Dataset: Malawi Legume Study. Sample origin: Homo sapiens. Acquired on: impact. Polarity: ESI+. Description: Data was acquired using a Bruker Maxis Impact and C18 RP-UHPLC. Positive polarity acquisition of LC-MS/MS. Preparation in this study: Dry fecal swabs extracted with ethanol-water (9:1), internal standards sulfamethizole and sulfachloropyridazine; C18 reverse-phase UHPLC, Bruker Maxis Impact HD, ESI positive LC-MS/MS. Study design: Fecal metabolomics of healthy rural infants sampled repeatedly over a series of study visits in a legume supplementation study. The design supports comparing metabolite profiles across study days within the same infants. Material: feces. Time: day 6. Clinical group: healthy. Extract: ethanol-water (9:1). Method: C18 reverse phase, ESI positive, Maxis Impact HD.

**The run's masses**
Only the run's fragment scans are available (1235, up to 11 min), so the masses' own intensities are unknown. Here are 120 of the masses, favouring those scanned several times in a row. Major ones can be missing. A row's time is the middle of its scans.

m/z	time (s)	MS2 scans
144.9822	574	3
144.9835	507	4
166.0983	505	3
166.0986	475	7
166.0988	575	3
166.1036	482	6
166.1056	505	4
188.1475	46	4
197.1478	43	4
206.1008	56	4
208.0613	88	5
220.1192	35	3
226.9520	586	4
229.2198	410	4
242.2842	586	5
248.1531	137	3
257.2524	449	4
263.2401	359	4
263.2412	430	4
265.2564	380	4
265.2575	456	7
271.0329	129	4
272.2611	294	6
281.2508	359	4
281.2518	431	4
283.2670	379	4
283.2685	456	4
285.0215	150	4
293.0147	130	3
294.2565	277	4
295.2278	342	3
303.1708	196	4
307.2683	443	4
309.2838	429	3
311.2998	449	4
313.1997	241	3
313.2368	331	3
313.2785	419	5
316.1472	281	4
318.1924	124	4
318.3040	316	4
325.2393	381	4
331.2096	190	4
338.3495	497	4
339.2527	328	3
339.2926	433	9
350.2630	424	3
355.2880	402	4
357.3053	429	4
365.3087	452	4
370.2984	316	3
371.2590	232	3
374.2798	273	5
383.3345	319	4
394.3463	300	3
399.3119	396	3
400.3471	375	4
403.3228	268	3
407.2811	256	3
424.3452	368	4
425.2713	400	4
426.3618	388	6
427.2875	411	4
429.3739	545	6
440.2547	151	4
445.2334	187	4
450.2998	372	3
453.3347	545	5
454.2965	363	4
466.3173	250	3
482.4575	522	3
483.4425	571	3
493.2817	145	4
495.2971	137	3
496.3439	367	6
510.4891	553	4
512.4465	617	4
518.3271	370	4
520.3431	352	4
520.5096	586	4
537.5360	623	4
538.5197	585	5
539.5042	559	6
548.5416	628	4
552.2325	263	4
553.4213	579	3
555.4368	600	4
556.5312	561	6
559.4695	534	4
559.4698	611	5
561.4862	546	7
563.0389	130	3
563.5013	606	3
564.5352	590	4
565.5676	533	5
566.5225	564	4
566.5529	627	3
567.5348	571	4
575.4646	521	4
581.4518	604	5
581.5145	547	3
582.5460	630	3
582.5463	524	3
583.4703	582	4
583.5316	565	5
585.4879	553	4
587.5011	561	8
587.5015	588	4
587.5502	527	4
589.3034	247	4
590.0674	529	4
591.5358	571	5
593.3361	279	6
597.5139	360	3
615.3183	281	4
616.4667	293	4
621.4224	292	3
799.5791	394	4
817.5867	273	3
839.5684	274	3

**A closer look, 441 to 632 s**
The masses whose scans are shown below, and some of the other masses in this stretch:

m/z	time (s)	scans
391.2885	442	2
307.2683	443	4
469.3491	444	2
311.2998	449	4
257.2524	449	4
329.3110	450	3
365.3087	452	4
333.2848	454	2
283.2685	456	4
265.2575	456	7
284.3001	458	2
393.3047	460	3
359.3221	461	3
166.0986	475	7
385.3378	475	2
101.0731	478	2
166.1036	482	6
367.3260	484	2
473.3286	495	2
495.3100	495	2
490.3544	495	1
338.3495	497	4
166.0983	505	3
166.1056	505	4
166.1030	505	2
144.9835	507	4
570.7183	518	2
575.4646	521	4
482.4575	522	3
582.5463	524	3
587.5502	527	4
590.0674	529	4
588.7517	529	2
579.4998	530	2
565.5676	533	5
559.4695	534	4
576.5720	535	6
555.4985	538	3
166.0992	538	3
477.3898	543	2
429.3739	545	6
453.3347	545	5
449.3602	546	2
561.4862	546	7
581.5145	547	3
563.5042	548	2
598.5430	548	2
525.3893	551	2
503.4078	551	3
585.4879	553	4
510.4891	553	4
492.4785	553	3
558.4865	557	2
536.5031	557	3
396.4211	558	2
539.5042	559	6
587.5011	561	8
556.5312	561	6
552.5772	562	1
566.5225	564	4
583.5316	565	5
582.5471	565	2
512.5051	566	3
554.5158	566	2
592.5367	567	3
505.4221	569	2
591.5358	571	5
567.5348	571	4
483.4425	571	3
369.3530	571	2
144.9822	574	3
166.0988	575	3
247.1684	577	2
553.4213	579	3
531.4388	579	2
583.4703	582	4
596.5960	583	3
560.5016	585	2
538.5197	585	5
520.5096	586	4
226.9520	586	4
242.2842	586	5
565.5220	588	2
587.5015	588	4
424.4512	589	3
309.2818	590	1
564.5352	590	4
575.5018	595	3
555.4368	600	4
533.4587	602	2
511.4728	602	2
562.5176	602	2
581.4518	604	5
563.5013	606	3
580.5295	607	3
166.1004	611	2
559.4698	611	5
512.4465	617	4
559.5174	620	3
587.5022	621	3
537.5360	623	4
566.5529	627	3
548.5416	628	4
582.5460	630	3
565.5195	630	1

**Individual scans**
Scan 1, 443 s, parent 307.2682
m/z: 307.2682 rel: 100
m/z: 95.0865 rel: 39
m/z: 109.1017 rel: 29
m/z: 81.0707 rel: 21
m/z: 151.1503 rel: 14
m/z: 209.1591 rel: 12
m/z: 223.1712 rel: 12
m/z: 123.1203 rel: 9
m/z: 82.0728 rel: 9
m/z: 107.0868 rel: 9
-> Fragments with one fitting formula: 107.0868 C8H11+, 95.0865 C7H11+, 81.0707 C6H9+.

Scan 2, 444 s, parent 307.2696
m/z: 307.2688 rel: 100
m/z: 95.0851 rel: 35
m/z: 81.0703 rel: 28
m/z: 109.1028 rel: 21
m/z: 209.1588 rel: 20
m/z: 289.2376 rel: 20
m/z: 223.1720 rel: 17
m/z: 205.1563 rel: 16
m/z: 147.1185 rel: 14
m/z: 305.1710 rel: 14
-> Fragments with one fitting formula: 81.0703 C6H9+.

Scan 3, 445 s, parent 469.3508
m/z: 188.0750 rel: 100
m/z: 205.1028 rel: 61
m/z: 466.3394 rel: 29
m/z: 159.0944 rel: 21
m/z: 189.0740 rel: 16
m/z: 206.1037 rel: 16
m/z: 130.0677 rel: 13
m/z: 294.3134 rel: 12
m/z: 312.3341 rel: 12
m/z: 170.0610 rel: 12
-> Not annotated.

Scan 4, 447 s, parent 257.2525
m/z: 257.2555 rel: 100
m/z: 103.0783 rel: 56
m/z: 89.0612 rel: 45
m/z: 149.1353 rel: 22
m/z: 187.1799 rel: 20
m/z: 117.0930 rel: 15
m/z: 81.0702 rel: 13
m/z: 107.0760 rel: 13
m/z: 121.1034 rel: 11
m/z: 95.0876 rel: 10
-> Not annotated.

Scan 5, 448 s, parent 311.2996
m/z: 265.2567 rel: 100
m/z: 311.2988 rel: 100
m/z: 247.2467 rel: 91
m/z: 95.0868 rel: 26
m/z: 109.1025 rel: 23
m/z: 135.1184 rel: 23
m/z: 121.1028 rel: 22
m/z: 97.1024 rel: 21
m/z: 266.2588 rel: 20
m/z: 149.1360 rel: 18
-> Precursor loses C2H6O to 265.2567. Fragments with one fitting formula: 109.1025 C8H13+, 97.1024 C7H13+, 95.0868 C7H11+.

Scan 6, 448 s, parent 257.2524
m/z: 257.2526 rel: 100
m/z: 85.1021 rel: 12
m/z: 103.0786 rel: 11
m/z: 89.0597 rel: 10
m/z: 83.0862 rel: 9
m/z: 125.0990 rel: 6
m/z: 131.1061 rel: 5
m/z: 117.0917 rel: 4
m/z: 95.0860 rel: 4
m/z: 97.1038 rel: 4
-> Not annotated.

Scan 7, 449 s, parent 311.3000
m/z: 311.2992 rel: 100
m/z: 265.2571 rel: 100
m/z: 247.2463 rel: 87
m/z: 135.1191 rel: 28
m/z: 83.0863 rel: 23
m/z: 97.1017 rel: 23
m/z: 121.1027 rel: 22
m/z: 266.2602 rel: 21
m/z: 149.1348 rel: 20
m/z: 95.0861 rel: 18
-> Precursor loses C2H6O to 265.2571. Fragments with one fitting formula: 97.1017 C7H13+, 95.0861 C7H11+, 83.0863 C6H11+.

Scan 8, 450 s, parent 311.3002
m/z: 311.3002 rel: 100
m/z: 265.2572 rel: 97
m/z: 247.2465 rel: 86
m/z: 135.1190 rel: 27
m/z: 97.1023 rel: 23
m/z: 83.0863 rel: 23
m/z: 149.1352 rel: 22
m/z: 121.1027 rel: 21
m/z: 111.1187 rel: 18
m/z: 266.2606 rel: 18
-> Precursor loses C2H6O to 265.2572. Fragments with one fitting formula: 97.1023 C7H13+, 83.0863 C6H11+.

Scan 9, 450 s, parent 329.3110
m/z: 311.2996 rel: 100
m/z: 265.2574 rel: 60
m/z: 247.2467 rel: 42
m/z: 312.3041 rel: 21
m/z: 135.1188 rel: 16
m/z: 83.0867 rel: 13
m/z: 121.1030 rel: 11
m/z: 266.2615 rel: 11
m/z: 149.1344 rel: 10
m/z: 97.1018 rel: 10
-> Precursor loses H2O to 311.2996. Fragments with one fitting formula: 97.1018 C7H13+, 83.0867 C6H11+.

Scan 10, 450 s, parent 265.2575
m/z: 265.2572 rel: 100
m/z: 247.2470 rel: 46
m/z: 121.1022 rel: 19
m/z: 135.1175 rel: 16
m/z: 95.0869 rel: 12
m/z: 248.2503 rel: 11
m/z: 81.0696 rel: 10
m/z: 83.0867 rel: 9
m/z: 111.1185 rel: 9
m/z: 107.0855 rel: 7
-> Precursor loses H2O to 247.2470.

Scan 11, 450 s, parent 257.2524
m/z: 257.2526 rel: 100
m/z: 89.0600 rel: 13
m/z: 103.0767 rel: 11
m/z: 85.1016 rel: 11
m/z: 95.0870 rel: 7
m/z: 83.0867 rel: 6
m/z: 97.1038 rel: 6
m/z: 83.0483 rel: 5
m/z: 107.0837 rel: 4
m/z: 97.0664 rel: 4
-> Unknown.

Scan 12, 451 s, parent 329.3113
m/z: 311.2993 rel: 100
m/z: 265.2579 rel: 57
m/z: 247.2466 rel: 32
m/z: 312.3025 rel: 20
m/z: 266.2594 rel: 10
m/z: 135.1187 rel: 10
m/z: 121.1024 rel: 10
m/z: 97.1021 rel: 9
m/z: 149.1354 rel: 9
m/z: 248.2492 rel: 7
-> Precursor loses H2O to 311.2993. Fragments with one fitting formula: 121.1024 C9H13+, 97.1021 C7H13+.

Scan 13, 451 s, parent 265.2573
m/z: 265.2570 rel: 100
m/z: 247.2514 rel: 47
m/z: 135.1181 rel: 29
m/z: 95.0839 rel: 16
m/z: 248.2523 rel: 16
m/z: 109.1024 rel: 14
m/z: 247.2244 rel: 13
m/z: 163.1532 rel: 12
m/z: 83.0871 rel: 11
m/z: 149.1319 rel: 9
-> Not annotated.

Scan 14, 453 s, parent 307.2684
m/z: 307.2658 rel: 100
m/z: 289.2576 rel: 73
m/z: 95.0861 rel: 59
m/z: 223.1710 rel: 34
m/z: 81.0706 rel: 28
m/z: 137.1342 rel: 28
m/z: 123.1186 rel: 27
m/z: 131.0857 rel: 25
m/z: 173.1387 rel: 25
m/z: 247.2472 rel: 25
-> Precursor loses H2O to 289.2576, C2H4O2 to 247.2472. Fragments with one fitting formula: 95.0861 C7H11+, 81.0706 C6H9+.

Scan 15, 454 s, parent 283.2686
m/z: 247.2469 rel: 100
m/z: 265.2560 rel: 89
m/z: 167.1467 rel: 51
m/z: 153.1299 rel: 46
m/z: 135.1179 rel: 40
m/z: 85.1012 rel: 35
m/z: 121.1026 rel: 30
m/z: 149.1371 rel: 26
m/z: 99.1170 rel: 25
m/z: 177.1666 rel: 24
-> Precursor loses 2 H2O to 247.2469.

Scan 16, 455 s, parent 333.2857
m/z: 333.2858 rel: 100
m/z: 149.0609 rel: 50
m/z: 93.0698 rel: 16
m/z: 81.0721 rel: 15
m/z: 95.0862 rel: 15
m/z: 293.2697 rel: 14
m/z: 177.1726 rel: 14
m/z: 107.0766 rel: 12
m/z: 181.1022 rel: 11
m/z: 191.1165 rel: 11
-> Tentative composition C19H38N2NaO+. Another ion of the same compound would help confirm this.

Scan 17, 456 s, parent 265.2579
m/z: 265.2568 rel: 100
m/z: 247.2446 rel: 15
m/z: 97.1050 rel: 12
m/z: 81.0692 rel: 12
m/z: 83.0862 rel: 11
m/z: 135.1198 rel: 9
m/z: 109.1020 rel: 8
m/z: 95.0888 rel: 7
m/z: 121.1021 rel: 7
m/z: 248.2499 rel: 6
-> Unassigned.

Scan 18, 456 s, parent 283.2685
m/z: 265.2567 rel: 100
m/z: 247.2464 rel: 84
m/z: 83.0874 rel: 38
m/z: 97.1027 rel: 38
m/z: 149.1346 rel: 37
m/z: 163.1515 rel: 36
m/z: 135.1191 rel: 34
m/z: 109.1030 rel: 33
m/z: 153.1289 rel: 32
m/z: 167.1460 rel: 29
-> Precursor loses H2O to 265.2567, 2 H2O to 247.2464.

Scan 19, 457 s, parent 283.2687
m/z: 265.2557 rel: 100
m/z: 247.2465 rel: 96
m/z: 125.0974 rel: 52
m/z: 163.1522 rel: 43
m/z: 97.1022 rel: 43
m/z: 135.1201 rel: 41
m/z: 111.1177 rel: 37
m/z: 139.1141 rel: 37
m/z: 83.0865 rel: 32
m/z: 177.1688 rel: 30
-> Precursor loses 2 H2O to 247.2465. Fragments with one fitting formula: 83.0865 C6H11+.

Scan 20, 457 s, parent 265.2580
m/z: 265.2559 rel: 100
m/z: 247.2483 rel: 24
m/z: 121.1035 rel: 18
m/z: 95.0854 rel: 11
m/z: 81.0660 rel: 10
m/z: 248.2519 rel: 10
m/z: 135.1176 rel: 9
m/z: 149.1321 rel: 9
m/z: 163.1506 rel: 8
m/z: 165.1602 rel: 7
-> Precursor loses H2O to 247.2483.

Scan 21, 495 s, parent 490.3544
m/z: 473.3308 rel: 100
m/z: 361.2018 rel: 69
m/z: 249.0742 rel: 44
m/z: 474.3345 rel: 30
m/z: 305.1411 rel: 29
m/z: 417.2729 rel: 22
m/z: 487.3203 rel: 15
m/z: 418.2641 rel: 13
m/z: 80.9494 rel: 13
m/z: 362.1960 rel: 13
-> Tentative composition C29H48NO5+. Another ion of the same compound would help confirm this.

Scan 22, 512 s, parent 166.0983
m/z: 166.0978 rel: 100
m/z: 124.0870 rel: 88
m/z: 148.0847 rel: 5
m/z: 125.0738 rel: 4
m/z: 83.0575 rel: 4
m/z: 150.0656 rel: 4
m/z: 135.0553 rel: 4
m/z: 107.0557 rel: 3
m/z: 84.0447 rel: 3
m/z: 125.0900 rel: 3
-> Ion C8H12N3O+, likely [M+H]+ of C8H11N3O; structure open. Confidence 0.97. Class: Organonitrogen compounds.
Fragment ions: 124.0870 C6H10N3+ (C2H2O lost) | 135.0553 C7H7N2O+ (CH5N lost) | 150.0656 C7H8N3O+ (CH4 lost) | 166.0978 precursor
Structure candidates for C8H11N3O [M+H]+, most likely first: N-(4,6-dimethylpyrimidin-2-yl)acetamide, CC(=O)Nc1nc(C)cc(C)n1: 5% | N-(2,5-dimethylpyrimidin-4-yl)acetamide, CC(=O)Nc1nc(C)ncc1C (in silico): 5% | not listed: 90%

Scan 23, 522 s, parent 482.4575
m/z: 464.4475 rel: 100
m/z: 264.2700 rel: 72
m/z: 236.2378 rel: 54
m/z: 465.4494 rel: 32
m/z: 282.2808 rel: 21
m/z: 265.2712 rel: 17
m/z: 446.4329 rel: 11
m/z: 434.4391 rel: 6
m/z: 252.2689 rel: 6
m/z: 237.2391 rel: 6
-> Lipid: Cer 30:1;O2 (C30H59NO3, [M+H]+). Only the total of carbons and double bonds is known.
Fragment ions: 236.2378 C16H30N+ | 252.2689 C17H34N+ | 264.2700 C18H34N+ | 282.2808 C18H36NO+ | 434.4391 C29H56NO+ (CH4O2 lost) | 446.4329 C30H56NO+ (2 H2O lost) | 464.4475 C30H58NO2+ (H2O lost)

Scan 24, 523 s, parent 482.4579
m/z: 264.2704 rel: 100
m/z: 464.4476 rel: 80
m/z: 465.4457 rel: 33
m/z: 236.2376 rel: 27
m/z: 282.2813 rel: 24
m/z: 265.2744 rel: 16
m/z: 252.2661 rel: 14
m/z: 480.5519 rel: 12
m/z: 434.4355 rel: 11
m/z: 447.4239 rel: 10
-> ceramide; Cer 18:1;O2/12:0; C30H59NO3; [M+H]+.
Fragment ions: 236.2376 C16H30N+ | 264.2704 C18H34N+ | 282.2813 C18H36NO+ | 434.4355 C29H56NO+ (CH4O2 lost) | 464.4476 C30H58NO2+ (H2O lost)

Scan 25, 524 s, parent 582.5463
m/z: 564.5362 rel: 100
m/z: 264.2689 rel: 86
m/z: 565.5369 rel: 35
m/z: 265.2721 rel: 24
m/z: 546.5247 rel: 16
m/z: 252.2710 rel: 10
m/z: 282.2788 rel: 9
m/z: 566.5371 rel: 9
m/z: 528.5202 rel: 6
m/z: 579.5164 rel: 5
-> Ion C36H72NO4+, likely [M+H]+ of C36H71NO4; structure open. Confidence 0.98. Class: Sphingolipids.
Fragment ions: 264.2689 C18H34N+ | 282.2788 C18H36NO+ | 546.5247 C36H68NO2+ (2 H2O lost) | 564.5362 C36H70NO3+ (H2O lost)

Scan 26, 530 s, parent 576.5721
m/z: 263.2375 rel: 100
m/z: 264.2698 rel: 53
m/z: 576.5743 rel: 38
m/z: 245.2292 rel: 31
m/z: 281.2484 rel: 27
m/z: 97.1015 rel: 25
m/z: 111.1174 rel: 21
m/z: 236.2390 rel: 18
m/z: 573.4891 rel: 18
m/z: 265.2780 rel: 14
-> Tentative composition C38H74NO2+. Confidence 0.79.
Fragment ions: 97.1015 C7H13+ | 111.1174 C8H15+ | 236.2390 C16H30N+ | 263.2375 C18H31O+ | 264.2698 C18H34N+ | 281.2484 C18H33O2+ | 576.5743 precursor

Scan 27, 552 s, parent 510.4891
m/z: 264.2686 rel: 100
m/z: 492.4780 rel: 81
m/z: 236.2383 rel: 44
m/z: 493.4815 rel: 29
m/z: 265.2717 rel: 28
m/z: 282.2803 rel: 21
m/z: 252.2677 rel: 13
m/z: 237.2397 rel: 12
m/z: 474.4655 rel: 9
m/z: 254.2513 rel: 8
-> Fragments are those of a ceramide. Mass fits Cer 32:1;O2, C32H63NO3, as [M+H]+.
Fragment ions: 236.2383 C16H30N+ | 252.2677 C17H34N+ | 264.2686 C18H34N+ | 282.2803 C18H36NO+ | 474.4655 C32H60NO+ (2 H2O lost) | 492.4780 C32H62NO2+ (H2O lost)

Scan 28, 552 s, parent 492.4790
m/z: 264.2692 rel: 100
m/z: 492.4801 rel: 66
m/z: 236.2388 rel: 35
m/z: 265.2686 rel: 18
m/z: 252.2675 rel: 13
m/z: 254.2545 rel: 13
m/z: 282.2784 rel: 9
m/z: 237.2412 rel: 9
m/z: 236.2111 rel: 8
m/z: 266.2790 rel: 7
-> Elutes with scan 27, and the two masses fit one molecule, C32H63NO3, as [M+H]+ there and [M+H-H2O]+ here. The ion is then C32H62NO2+.
Fragment ions: 236.2388 C16H30N+ | 252.2675 C17H34N+ | 264.2692 C18H34N+ | 282.2784 C18H36NO+ | 492.4801 precursor

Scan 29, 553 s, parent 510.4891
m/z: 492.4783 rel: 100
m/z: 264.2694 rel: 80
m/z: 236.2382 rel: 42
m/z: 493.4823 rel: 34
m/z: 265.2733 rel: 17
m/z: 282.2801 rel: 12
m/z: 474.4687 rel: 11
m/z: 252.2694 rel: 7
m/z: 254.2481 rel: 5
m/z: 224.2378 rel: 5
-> Lipid: Cer 32:1;O2 (C32H63NO3, [M+H]+). Sum composition; the individual chains are not resolved.
Fragment ions: 224.2378 C15H30N+ | 236.2382 C16H30N+ | 252.2694 C17H34N+ | 254.2481 C16H32NO+ | 264.2694 C18H34N+ | 282.2801 C18H36NO+ | 474.4687 C32H60NO+ (2 H2O lost) | 492.4783 C32H62NO2+ (H2O lost)

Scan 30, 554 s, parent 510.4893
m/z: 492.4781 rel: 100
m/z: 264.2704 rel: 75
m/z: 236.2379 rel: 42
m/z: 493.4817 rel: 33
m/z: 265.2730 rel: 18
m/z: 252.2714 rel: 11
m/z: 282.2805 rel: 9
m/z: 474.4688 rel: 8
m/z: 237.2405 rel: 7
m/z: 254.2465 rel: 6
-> Cer 32:1;O2, C32H63NO3, [M+H]+; ceramide by its class-specific fragments.
Fragment ions: 236.2379 C16H30N+ | 254.2465 C16H32NO+ | 264.2704 C18H34N+ | 282.2805 C18H36NO+ | 474.4688 C32H60NO+ (2 H2O lost) | 492.4781 C32H62NO2+ (H2O lost)

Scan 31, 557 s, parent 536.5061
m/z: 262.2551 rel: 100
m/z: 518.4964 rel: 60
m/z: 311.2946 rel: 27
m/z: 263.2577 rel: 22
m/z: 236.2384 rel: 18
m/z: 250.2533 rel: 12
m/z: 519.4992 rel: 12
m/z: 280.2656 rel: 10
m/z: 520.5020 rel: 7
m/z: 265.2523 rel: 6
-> Ion C34H66NO3+, likely [M+H]+ of C34H65NO3; structure open. Confidence 0.95. Class: Sphingolipids.
Fragment ions: 236.2384 C16H30N+ | 250.2533 C17H32N+ | 262.2551 C18H32N+ | 265.2523 C18H33O+ | 280.2656 C18H34NO+ | 311.2946 C20H39O2+ | 518.4964 C34H64NO2+ (H2O lost)

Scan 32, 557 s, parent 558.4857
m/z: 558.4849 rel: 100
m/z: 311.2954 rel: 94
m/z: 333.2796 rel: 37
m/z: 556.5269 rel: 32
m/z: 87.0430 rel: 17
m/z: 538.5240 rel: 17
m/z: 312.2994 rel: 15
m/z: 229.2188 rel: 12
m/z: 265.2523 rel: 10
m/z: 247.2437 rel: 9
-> Appears at about the same time as scan 31, and the two masses fit one molecule, C34H65NO3, as [M+H]+ there and [M+Na]+ here. A weak lead: Cer 34:2;O2, C34H65NO3, [M+Na]+. Another ion of the same compound would help confirm this. Confidence 0.69.
Fragment ions: 87.0430 C4H7O2+ | 247.2437 C18H31+ | 311.2954 C20H39O2+ | 333.2796 C22H37O2+ | 558.4849 precursor

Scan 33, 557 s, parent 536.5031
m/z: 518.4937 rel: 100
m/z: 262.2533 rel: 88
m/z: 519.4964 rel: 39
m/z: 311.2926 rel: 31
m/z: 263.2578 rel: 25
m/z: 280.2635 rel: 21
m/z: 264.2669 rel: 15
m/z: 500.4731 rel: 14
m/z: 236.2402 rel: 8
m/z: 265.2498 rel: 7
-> Comes out with scan 32, and together they fit one molecule, C34H65NO3, as [M+Na]+ there and [M+H]+ here. The ion is then C34H66NO3+.
Fragment ions: 262.2533 C18H32N+ | 264.2669 C18H34N+ | 280.2635 C18H34NO+ | 311.2926 C20H39O2+ | 518.4937 C34H64NO2+ (H2O lost)

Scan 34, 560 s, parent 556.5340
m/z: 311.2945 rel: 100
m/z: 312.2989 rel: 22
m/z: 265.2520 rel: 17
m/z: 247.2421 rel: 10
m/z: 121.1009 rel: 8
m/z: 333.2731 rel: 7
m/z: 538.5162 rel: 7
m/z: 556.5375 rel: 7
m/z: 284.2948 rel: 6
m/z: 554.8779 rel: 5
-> Ion C34H70NO4+, likely [M+NH4]+ of C34H66O4; structure open. Confidence 0.93.
Fragment ions: 121.1009 C9H13+ | 247.2421 C18H31+ | 265.2520 C18H33O+ | 284.2948 C18H38NO+ | 311.2945 C20H39O2+ | 538.5162 C34H68NO3+ (H2O lost)

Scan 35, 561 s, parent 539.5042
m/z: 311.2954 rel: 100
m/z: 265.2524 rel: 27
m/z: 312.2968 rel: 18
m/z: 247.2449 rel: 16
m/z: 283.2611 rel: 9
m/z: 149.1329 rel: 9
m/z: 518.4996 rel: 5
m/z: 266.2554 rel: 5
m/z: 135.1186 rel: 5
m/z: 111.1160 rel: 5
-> Elutes with scan 34, and the two masses fit one molecule, C34H66O4, as [M+NH4]+ there and [M+H]+ here. So this ion is probably C34H67O4+.
Fragment ions: 111.1160 C8H15+ | 149.1329 C11H17+ | 265.2524 C18H33O+ | 283.2611 C18H35O2+ | 311.2954 C20H39O2+

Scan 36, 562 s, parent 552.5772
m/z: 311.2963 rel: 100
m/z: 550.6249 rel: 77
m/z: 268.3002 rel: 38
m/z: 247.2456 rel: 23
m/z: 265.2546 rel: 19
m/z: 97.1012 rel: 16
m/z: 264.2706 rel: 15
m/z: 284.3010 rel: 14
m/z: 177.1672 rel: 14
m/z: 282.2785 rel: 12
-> Fragments with one fitting formula: 97.1012 C7H13+.

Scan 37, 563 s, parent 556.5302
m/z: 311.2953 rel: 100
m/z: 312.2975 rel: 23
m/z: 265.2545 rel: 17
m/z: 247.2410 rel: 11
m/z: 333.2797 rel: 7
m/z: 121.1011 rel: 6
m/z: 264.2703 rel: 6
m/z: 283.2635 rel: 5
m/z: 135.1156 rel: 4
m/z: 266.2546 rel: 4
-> Ion C34H70NO4+, likely [M+NH4]+ of C34H66O4; structure open. Confidence 0.94.
Fragment ions: 121.1011 C9H13+ | 247.2410 C18H31+ | 264.2703 C18H34N+ | 265.2545 C18H33O+ | 283.2635 C18H35O2+ | 311.2953 C20H39O2+

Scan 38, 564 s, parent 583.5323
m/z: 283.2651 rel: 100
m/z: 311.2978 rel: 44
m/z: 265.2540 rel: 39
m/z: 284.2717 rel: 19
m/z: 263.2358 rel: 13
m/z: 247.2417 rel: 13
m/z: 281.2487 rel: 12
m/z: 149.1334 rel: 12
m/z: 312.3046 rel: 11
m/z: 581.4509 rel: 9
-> Ion C36H71O5+, likely [M+H]+ of C36H70O5; structure open. Confidence 0.92. Class: Fatty Acyls.
Fragment ions: 149.1334 C11H17+ | 247.2417 C18H31+ | 263.2358 C18H31O+ | 265.2540 C18H33O+ | 281.2487 C18H33O2+ | 283.2651 C18H35O2+
Structure candidates for C36H70O5 [M+H]+, most likely first: 12-(12-hydroxyoctadecanoyloxy)octadecanoic acid, CCCCCCC(O)CCCCCCCCCCC(=O)OC(CCCCCC)CCCCCCCCCCC(=O)O: 13% | 12-(7-hydroxyoctadecanoyloxy)octadecanoic acid, CCCCCCCCCCCC(O)CCCCCC(=O)OC(CCCCCC)CCCCCCCCCCC(=O)O: 6% | not listed: 81%

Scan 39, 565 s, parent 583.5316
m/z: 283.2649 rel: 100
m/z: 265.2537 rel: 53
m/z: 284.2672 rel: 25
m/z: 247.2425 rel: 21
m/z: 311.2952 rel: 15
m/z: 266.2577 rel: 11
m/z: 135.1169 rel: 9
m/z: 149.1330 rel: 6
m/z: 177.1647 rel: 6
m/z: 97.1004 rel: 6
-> Ion formula C36H71O5+; adduct and structure open. Confidence 0.99. Class: Fatty Acyls.
Fragment ions: 97.1004 C7H13+ | 135.1169 C10H15+ | 149.1330 C11H17+ | 177.1647 C13H21+ | 247.2425 C18H31+ | 265.2537 C18H33O+ | 283.2649 C18H35O2+ | 311.2952 C20H39O2+

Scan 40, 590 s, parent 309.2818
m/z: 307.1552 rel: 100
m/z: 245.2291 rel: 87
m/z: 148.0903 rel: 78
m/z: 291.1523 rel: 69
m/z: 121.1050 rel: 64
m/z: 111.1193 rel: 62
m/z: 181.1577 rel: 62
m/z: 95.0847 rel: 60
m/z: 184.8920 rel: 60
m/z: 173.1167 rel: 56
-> Tentative composition C20H37O2+. This scan alone may not settle the call.

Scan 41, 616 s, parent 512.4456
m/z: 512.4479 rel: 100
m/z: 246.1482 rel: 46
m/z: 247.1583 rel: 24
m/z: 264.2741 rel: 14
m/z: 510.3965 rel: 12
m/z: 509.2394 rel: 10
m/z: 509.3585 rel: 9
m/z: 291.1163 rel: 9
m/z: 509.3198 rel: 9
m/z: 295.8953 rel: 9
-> Unknown.

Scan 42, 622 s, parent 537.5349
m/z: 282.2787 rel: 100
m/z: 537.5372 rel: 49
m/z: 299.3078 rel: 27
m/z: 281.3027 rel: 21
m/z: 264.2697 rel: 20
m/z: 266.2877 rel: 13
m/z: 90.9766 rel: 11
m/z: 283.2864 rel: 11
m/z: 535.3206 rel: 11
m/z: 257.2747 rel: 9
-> Ion C34H69N2O2+, likely [M+H]+ of C34H68N2O2; structure open. Confidence 0.74.
Fragment ions: 264.2697 C18H34N+ | 282.2787 C18H36NO+ | 299.3078 C18H39N2O+ | 537.5372 precursor
Structure candidates for C34H68N2O2 [M+H]+, most likely first: N-[2-(hexadecanoylamino)ethyl]hexadecanamide, CCCCCCCCCCCCCCCC(=O)NCCNC(=O)CCCCCCCCCCCCCCC: 37% | 2-hexyl-N-[2-(2-hexyldecanoylamino)ethyl]decanamide, CCCCCCCCC(CCCCCC)C(=O)NCCNC(=O)C(CCCCCC)CCCCCCCC: 5% | not listed: 58%

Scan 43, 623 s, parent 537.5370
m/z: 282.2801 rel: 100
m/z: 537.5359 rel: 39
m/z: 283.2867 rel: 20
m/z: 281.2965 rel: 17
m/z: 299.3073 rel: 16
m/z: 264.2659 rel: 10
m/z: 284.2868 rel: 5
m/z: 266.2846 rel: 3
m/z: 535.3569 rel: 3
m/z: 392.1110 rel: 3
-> [M+H]+ of C34H68N2O2; a weak lead is N-[2-(hexadecanoylamino)ethyl]hexadecanamide, CCCCCCCCCCCCCCCC(=O)NCCNC(=O)CCCCCCCCCCCCCCC or something close to it. This scan alone may not settle the call. Confidence 0.69.
Fragment ions: 281.2965 C18H37N2+ | 282.2801 C18H36NO+ | 299.3073 C18H39N2O+ | 537.5359 precursor

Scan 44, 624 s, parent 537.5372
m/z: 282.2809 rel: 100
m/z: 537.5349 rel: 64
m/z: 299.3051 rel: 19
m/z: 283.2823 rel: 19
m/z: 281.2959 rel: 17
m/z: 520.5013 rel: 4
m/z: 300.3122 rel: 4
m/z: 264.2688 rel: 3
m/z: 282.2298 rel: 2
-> [M+H]+ of C34H68N2O2; a weak lead is N-[2-(hexadecanoylamino)ethyl]hexadecanamide, CCCCCCCCCCCCCCCC(=O)NCCNC(=O)CCCCCCCCCCCCCCC or something close to it. Confidence 0.66. Class: Fatty Acyls.
Fragment ions: 281.2959 C18H37N2+ | 282.2809 C18H36NO+ | 299.3051 C18H39N2O+ | 537.5349 precursor

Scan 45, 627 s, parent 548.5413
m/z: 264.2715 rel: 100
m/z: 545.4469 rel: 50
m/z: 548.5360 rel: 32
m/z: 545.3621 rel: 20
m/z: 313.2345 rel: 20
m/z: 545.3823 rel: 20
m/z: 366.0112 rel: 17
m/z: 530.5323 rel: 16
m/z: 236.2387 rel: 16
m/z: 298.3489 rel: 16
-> Tentative composition C36H70NO2+. Some main peaks are unassigned, so the spectrum may be mixed.

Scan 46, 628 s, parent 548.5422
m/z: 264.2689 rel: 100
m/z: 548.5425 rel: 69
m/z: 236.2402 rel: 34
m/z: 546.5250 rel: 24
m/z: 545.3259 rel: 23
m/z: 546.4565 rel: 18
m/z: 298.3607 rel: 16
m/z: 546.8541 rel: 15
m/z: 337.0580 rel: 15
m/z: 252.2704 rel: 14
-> Tentative composition C36H70NO2+.

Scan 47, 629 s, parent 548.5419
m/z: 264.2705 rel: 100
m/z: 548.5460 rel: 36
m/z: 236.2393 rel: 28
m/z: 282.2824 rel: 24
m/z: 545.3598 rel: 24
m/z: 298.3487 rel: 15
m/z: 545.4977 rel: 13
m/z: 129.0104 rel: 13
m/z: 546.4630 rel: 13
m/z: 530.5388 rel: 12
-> Tentative composition C36H70NO2+. Confidence 0.76. Class: Sphingolipids.
Fragment ions: 236.2393 C16H30N+ | 264.2705 C18H34N+ | 298.3487 C20H44N+ | 548.5460 precursor

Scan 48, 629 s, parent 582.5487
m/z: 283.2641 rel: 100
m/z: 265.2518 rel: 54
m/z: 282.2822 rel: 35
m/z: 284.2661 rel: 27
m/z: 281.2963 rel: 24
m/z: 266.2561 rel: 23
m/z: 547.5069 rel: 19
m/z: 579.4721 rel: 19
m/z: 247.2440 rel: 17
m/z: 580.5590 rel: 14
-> Tentative composition C36H72NO4+.

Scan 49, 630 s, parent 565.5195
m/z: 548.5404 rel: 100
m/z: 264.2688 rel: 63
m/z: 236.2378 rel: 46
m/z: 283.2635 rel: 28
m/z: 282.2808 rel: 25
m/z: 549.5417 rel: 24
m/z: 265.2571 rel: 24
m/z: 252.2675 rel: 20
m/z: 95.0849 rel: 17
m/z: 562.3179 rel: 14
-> Tentative composition C36H69O4+. Some main peaks are unassigned, so the spectrum may be mixed.

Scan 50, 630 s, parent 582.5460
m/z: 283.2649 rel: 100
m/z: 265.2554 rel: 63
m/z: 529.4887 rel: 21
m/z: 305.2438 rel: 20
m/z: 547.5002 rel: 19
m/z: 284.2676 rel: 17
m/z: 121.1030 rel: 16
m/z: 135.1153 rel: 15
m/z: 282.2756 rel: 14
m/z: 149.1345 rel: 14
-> Tentative composition C36H72NO4+. This scan alone may not settle the call.

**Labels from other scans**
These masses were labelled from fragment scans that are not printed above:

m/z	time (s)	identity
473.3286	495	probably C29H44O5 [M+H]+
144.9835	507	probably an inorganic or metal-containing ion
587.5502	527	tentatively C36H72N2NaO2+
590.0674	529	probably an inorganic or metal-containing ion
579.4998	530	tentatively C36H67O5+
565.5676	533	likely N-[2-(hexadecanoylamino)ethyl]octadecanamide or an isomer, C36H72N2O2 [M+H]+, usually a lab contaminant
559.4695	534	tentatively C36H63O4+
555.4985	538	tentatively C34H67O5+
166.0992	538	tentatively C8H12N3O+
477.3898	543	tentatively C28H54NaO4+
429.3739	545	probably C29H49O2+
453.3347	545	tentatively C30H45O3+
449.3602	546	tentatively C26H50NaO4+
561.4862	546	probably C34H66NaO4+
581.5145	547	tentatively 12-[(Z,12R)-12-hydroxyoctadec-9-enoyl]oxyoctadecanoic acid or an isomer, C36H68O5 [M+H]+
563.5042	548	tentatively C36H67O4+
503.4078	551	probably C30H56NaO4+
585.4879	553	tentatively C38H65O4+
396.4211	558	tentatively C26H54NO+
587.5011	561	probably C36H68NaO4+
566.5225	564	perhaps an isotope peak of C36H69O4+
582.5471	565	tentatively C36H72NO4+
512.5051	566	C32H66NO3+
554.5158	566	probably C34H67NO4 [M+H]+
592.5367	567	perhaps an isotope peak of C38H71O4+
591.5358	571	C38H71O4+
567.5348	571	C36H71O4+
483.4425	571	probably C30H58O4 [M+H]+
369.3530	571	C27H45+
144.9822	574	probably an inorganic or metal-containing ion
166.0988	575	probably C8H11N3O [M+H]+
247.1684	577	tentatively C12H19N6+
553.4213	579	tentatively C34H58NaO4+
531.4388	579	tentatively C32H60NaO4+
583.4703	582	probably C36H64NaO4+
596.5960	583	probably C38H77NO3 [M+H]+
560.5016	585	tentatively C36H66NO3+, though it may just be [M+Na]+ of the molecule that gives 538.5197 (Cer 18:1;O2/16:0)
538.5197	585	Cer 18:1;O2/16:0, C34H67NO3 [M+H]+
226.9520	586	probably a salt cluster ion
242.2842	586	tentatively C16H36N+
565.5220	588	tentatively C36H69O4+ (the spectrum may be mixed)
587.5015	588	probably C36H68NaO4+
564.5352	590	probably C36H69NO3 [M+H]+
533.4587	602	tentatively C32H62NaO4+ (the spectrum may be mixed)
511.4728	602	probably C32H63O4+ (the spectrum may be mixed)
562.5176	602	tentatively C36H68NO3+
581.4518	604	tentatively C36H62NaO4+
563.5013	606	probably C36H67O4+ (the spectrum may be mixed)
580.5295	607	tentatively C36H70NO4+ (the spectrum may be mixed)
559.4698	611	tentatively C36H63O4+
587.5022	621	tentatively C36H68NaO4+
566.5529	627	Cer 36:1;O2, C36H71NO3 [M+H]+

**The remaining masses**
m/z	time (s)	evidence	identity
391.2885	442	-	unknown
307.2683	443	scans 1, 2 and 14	unknown
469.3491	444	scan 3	unknown
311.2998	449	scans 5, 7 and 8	unknown
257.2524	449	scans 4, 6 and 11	unknown
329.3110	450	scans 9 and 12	unknown
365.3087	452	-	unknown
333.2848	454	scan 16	tentatively C19H38N2NaO+
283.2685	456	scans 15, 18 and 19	unknown
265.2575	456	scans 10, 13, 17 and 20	unknown
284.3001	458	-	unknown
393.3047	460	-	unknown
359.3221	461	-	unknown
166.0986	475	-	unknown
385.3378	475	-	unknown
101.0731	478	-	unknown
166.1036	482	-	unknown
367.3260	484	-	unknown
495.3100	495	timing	probably [M+Na]+ of the molecule that gives 473.3286 (C29H44O5)
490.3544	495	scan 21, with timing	probably [M+NH4]+ of the molecule that gives 473.3286 (C29H44O5)
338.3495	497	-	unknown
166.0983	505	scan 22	probably C8H11N3O [M+H]+
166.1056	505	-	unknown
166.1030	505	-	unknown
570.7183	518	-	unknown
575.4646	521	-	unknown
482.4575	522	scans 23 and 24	Cer 30:1;O2, C30H59NO3 [M+H]+
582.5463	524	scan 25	probably C36H71NO4 [M+H]+
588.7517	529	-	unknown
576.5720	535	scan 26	tentatively C38H74NO2+
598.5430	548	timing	probably [M+NH4]+ of the molecule that gives 581.5145 (C36H68O5)
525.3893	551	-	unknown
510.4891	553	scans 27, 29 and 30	Cer 32:1;O2, C32H63NO3 [M+H]+
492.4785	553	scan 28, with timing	probably [M+H-H2O]+ of the molecule that gives 510.4891 (Cer 32:1;O2)
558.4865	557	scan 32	tentatively Cer 34:2;O2, C34H65NO3 [M+Na]+
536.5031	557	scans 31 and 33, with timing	probably [M+H]+ of the molecule that gives 558.4865 (tentatively Cer 34:2;O2)
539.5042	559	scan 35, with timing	probably [M+H]+ of the molecule that gives 556.5312 (C34H66O4)
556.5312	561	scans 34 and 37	probably C34H66O4 [M+NH4]+
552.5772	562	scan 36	unknown
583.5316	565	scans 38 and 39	probably C36H70O5 [M+H]+
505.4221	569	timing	probably [M+Na]+ of the molecule that gives 483.4425 (C30H58O4)
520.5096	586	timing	probably [M+H-H2O]+ of the molecule that gives 538.5197 (Cer 18:1;O2/16:0)
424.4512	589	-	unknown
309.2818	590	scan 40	tentatively C20H37O2+
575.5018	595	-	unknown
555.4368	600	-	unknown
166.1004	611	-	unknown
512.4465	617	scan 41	unknown
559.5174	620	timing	probably [M+Na]+ of the molecule that gives 537.5360 (tentatively N-[2-(hexadecanoylamino)ethyl]hexadecanamide or an isomer), usually a lab contaminant
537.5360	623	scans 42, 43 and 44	tentatively N-[2-(hexadecanoylamino)ethyl]hexadecanamide or an isomer, C34H68N2O2 [M+H]+, usually a lab contaminant
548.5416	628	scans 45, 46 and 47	tentatively C36H70NO2+ (the spectrum may be mixed)
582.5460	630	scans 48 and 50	tentatively C36H72NO4+
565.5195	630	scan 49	tentatively C36H69O4+ (the spectrum may be mixed)

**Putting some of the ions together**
- At 495 s, 3 masses probably come from one molecule, C29H44O5: 473.3286 [M+H]+, 495.3100 [M+Na]+ and 490.3544 [M+NH4]+.
- At 547 s, 2 masses probably come from one molecule, tentatively 12-[(Z,12R)-12-hydroxyoctadec-9-enoyl]oxyoctadecanoic acid or an isomer (C36H68O5): 581.5145 [M+H]+ and 598.5430 [M+NH4]+.
- At 553 s, 2 masses probably come from one molecule, Cer 32:1;O2 (C32H63NO3): 510.4891 [M+H]+ and 492.4785 [M+H-H2O]+.
- At 557 s, 2 masses probably come from one molecule, tentatively Cer 34:2;O2 (C34H65NO3): 558.4865 [M+Na]+ and 536.5031 [M+H]+.
- At 561 s, 2 masses probably come from one molecule, C34H66O4: 556.5312 [M+NH4]+ and 539.5042 [M+H]+.
- At 571 s, 2 masses probably come from one molecule, C30H58O4: 483.4425 [M+H]+ and 505.4221 [M+Na]+.
- At 585 s, 2 masses probably come from one molecule, Cer 18:1;O2/16:0 (C34H67NO3): 538.5197 [M+H]+ and 520.5096 [M+H-H2O]+.
- At 623 s, 2 masses probably come from one molecule, tentatively N-[2-(hexadecanoylamino)ethyl]hexadecanamide or an isomer (C34H68N2O2), usually a lab contaminant: 537.5360 [M+H]+ and 559.5174 [M+Na]+.